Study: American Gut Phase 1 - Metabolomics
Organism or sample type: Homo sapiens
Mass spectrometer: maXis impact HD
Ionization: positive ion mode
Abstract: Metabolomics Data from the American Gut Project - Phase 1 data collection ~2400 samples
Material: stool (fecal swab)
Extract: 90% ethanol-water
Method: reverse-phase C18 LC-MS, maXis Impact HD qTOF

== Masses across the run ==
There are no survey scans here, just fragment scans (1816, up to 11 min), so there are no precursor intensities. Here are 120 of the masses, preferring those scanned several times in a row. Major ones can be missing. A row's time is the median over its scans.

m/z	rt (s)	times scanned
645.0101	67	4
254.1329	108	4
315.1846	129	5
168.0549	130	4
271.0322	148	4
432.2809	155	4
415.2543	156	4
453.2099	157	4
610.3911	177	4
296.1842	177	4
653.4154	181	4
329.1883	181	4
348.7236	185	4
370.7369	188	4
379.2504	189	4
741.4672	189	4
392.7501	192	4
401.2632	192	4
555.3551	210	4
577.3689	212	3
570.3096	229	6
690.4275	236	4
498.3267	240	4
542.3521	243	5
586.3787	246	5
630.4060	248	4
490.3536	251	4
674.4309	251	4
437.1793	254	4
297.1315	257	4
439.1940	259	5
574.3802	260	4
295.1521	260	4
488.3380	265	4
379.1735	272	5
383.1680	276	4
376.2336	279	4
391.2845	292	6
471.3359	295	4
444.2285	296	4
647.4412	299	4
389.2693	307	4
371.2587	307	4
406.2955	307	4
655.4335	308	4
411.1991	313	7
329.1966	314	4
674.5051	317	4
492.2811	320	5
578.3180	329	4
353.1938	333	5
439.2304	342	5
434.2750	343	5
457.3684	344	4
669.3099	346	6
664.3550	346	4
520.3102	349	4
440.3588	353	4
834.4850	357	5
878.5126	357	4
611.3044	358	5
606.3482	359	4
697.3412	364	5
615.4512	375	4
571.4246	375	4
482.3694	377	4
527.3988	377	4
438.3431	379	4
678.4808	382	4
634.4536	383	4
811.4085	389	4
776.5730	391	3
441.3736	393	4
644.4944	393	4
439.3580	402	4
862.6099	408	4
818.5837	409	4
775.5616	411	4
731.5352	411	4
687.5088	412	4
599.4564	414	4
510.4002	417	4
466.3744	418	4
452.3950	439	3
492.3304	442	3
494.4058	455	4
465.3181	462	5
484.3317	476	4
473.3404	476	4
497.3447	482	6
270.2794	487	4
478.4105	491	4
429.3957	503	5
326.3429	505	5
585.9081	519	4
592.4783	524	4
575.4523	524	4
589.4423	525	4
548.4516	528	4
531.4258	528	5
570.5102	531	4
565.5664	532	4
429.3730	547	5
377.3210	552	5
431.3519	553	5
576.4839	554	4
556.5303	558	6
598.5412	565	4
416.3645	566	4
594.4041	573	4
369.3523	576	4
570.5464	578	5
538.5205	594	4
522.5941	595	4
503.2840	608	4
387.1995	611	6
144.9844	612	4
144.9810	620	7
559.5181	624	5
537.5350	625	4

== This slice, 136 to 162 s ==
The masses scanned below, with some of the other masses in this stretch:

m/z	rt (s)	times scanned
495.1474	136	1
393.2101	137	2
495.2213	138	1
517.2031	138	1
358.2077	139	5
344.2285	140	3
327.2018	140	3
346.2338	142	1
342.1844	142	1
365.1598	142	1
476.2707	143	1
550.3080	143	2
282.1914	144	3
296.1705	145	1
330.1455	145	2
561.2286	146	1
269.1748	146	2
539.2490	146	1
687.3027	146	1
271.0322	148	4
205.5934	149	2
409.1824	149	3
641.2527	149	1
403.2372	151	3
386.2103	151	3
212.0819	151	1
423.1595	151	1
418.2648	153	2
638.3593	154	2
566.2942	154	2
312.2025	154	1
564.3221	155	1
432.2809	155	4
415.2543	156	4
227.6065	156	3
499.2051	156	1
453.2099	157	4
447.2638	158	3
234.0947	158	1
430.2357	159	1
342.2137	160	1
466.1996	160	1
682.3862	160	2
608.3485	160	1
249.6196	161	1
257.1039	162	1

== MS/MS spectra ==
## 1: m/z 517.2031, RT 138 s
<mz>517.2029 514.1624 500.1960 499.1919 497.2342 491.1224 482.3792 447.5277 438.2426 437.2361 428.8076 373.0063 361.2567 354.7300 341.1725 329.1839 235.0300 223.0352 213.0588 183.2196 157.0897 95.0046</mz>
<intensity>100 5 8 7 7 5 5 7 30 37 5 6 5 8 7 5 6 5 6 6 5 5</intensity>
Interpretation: Precursor loses H2O to 499.1919, HPO3 to 437.2361, C6H8O6 to 341.1725.

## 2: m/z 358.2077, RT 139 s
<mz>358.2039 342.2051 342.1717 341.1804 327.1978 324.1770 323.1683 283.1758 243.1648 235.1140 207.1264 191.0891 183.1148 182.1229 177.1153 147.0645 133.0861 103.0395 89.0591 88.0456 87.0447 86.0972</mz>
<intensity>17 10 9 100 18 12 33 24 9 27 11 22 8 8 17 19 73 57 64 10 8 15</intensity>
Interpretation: Likely magnesium adduct ion: MgC16H33N3O2Cl+.

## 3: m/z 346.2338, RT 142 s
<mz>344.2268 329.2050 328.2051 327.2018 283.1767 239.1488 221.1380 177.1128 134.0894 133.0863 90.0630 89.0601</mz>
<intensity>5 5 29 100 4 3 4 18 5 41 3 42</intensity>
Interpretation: Fragments with one fitting formula: 89.0601 C4H9O2+.

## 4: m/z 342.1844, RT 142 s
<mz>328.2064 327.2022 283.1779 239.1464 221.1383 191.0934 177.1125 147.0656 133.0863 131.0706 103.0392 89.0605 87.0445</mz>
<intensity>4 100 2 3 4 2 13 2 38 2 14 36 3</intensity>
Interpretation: Likely magnesium adduct ion: MgC18H28N3S+.

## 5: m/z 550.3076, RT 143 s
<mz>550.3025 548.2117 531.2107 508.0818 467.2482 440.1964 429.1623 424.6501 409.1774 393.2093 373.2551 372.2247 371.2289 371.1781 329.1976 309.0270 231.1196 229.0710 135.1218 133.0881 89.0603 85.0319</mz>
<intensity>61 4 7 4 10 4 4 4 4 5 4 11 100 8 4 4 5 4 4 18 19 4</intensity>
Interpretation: Composition C22H48NO14+; not identified further. Likely class: Organooxygen compounds. A better scan would help confirm this.

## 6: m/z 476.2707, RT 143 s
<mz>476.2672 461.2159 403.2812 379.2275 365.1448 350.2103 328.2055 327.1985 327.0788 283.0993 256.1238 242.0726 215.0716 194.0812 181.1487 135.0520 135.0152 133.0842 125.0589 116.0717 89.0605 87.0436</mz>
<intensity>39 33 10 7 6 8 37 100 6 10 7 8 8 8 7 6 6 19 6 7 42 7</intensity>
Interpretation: Best ion formula, uncertain: C20H38N5O8+. This spectrum alone may not be enough to confirm it.

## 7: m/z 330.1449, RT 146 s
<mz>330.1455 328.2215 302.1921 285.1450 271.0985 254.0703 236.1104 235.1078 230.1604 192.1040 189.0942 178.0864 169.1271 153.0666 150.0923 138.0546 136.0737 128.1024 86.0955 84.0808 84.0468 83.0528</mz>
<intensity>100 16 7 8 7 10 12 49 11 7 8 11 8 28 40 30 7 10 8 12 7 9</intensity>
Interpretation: Fragments with one fitting formula: 86.0955 C5H12N+, 84.0808 C5H10N+.

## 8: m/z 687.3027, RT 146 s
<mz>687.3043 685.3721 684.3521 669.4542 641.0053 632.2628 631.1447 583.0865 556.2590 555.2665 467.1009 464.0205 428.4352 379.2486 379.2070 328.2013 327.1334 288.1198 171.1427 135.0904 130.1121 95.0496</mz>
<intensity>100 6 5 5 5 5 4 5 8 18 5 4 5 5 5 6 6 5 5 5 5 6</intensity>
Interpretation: Fragments with one fitting formula: 95.0496 C6H7O+.

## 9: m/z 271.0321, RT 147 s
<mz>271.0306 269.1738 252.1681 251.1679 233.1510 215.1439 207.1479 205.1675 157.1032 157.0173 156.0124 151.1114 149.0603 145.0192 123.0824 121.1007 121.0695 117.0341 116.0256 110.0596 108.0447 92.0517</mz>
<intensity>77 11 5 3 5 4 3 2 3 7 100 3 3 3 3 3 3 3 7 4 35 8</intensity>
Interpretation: [M+H]+ of C9H10N4O2S2, probably sulfamethizole, Cc1nnc(NS(=O)(=O)c2ccc(N)cc2)s1.

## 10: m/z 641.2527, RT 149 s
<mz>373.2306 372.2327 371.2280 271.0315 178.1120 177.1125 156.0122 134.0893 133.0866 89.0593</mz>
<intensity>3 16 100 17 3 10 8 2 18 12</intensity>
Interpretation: Fragments with one fitting formula: 89.0593 C4H9O2+.

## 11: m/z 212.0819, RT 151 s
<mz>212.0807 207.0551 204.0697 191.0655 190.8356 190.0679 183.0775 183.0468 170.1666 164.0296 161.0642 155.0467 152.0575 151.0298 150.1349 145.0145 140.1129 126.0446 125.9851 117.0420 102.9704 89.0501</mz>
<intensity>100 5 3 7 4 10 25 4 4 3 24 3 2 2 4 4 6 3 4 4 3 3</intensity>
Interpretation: Best ion formula, uncertain: C12H10N3O+. A better scan would help confirm this.

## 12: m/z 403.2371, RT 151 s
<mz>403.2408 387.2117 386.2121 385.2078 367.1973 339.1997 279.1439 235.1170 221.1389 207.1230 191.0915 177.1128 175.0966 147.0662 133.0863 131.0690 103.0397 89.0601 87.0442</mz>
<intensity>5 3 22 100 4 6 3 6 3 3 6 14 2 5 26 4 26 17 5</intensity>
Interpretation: Likely magnesium adduct ion: MgC14H36N4O6Na+.

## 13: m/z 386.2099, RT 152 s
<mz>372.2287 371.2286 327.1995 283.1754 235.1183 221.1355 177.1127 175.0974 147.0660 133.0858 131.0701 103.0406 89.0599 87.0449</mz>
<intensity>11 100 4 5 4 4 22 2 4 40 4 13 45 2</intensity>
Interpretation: Likely magnesium adduct ion: MgC13H34N2O9+.

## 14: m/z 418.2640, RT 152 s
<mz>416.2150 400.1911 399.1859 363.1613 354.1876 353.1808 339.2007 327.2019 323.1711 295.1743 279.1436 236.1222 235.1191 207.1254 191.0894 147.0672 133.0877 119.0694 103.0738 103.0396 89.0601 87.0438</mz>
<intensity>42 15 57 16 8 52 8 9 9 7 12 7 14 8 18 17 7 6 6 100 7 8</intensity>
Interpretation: Fragments with one fitting formula: 119.0694 C5H11O3+, 103.0396 C4H7O3+, 89.0601 C4H9O2+, 87.0438 C4H7O2+.

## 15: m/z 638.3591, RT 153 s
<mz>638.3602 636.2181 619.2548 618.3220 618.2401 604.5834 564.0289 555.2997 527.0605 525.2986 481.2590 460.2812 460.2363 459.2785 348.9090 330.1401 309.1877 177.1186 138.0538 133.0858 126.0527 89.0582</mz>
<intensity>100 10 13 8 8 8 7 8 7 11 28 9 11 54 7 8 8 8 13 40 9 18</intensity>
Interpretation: Composition C26H56NO16+; not identified further. A better scan would help confirm this.

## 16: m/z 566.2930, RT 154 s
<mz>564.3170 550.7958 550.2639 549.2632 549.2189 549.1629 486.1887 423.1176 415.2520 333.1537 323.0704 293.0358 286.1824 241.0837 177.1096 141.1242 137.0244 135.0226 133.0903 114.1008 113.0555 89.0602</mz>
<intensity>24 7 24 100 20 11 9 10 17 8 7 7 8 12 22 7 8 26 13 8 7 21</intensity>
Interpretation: Precursor loses NH3 to 549.2632. Fragments with one fitting formula: 89.0602 C4H9O2+.

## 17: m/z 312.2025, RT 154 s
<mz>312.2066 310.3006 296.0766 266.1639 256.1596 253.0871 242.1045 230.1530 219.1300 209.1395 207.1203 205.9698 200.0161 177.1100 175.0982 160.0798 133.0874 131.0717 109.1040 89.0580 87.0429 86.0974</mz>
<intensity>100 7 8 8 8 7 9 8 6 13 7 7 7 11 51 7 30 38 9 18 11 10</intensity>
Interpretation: Fragments with one fitting formula: 87.0429 C4H7O2+.

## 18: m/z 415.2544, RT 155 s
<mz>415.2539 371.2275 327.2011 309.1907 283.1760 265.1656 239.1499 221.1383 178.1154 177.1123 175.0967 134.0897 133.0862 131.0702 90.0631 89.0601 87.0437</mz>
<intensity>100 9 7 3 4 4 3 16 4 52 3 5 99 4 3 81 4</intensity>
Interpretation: [M+H]+, C18H38O10, OCCOCCOCCOCCOCCOCCOCCOCCOCCO, Nonaethylene glycol [level 2]. (Organooxygen compounds)

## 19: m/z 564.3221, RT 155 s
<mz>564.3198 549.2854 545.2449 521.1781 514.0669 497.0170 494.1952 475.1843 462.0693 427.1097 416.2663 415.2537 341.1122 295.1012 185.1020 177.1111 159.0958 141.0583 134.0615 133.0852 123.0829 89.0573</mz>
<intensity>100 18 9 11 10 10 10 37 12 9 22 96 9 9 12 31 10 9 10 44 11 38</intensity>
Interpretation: Best ion formula, uncertain: C27H50NO9S+. This spectrum alone may not be enough to confirm it.

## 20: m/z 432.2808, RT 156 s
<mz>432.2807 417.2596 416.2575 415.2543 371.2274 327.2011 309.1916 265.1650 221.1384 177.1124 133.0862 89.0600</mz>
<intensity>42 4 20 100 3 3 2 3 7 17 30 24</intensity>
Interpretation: Appears at about the same time as scan 18, and together they fit one molecule, C18H38O10, as [M+H]+ there and [M+NH4]+ here. Precursor loses NH3 to 415.2543. Peaks explained: 415.2543 C18H39O10+, 221.1384 C10H21O5+, 89.0600 C4H9O2+. [M+NH4]+ of C18H38O10, probably Nonaethylene glycol, OCCOCCOCCOCCOCCOCCOCCOCCOCCO. Likely class: Organooxygen compounds.
Candidates for C18H38O10 [M+NH4]+, with the chance of each: 87% Nonaethylene glycol, OCCOCCOCCOCCOCCOCCOCCOCCOCCO; 13% not listed

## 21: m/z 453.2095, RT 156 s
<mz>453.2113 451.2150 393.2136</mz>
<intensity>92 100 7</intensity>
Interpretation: Elutes with scan 18, and together they fit one molecule, C18H38O10, as [M+H]+ there and [M+K]+ here. The ion is then C18H38KO10+.

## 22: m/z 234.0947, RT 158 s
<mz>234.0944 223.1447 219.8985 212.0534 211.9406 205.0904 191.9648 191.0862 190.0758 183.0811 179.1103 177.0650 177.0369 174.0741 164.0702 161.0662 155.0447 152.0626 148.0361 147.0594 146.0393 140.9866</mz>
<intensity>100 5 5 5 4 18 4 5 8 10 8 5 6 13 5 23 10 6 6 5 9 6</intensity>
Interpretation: Precursor loses C2H4O2 to 174.0741.

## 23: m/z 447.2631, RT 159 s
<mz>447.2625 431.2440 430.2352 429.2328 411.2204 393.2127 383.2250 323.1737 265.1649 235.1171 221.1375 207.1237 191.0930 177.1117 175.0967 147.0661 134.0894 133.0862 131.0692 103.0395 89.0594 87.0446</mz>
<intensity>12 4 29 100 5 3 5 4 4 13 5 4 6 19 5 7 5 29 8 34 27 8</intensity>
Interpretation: Fragments with one fitting formula: 103.0395 C4H7O3+, 89.0594 C4H9O2+, 87.0446 C4H7O2+.

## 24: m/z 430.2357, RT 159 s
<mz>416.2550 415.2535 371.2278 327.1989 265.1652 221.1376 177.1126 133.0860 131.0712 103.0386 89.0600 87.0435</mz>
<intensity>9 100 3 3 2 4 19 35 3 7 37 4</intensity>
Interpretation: Fragments with one fitting formula: 103.0386 C4H7O3+, 89.0600 C4H9O2+.

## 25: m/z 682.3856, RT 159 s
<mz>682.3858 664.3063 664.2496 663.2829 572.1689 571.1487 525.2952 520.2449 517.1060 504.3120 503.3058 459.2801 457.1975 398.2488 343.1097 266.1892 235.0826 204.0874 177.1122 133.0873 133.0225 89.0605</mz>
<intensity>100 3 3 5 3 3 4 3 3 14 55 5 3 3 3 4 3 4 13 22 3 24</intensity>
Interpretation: C28H60NO17+; most likely C28H56O17 as [M+NH4]+. No structure assigned. Likely class: Organooxygen compounds.
Candidates for C28H56O17 [M+NH4]+, with the chance of each: 22% OCCOCCOCCOCCOCCOCCOCCOCCOCCOCCOCCOC1OC(CO)C(O)C(O)C1O (in silico); 78% not listed

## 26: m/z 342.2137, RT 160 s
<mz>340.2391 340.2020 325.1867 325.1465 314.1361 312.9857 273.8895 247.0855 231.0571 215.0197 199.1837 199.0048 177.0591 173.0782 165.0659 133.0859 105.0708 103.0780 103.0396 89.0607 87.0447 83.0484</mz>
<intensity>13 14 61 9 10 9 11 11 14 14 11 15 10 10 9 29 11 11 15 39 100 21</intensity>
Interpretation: Precursor loses NH3 to 325.1867. Fragments with one fitting formula: 103.0396 C4H7O3+, 87.0447 C4H7O2+.

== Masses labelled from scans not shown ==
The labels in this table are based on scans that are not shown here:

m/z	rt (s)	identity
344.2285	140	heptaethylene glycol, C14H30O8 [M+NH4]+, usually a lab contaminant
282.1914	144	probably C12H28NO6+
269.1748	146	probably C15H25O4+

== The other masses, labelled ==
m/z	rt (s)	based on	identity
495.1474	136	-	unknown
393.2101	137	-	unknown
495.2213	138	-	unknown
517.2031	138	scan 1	unknown
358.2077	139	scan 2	probably a magnesium adduct ion
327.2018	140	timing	probably [M+H]+ of the molecule that gives 344.2285 (heptaethylene glycol), usually a lab contaminant
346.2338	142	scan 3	unknown
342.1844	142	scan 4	probably a magnesium adduct ion, in a PEG-type series, so probably a contaminant
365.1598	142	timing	probably [M+K]+ of the molecule that gives 344.2285 (heptaethylene glycol), usually a lab contaminant
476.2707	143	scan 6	tentatively C20H38N5O8+
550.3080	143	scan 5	probably C22H48NO14+
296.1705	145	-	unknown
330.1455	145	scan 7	unknown
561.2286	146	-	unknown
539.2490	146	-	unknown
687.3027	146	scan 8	unknown
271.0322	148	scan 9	likely sulfamethizole, C9H10N4O2S2 [M+H]+, often an added standard
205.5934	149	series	probably a PEG-type polymer or detergent, one of a series with steps of C2H4O
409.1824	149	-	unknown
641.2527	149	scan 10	unknown
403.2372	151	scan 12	probably a magnesium adduct ion
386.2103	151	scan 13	probably a magnesium adduct ion, in a PEG-type series, so probably a contaminant
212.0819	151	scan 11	tentatively C12H10N3O+
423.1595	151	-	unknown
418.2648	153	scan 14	unknown
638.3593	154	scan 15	probably C26H56NO16+
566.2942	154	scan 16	unknown
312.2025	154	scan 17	unknown
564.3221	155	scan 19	tentatively C27H50NO9S+
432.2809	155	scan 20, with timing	probably [M+NH4]+ of the molecule that gives 415.2543 (putatively Nonaethylene glycol), usually a lab contaminant
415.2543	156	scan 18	putatively Nonaethylene glycol, C18H38O10 [M+H]+, usually a lab contaminant
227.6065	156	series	probably a PEG-type polymer or detergent, one of a series with steps of C2H4O
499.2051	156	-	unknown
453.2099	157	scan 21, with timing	probably [M+K]+ of the molecule that gives 415.2543 (putatively Nonaethylene glycol), usually a lab contaminant
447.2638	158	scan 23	unknown
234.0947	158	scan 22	unknown
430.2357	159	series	probably a PEG-type polymer or detergent, one of a series with steps of C2H4O
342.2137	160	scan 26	unknown
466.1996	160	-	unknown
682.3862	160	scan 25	probably C28H56O17 [M+NH4]+
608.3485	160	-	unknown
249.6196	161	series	probably a PEG-type polymer or detergent, one of a series with steps of C2H4O
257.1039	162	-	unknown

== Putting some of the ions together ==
- At 140 s, 3 masses probably come from one molecule, heptaethylene glycol (C14H30O8), usually a lab contaminant: 344.2285 [M+NH4]+, 327.2018 [M+H]+ and 365.1598 [M+K]+.
- At 156 s, 3 masses probably come from one molecule, putatively Nonaethylene glycol (C18H38O10), usually a lab contaminant: 415.2543 [M+H]+, 432.2809 [M+NH4]+ and 453.2099 [M+K]+.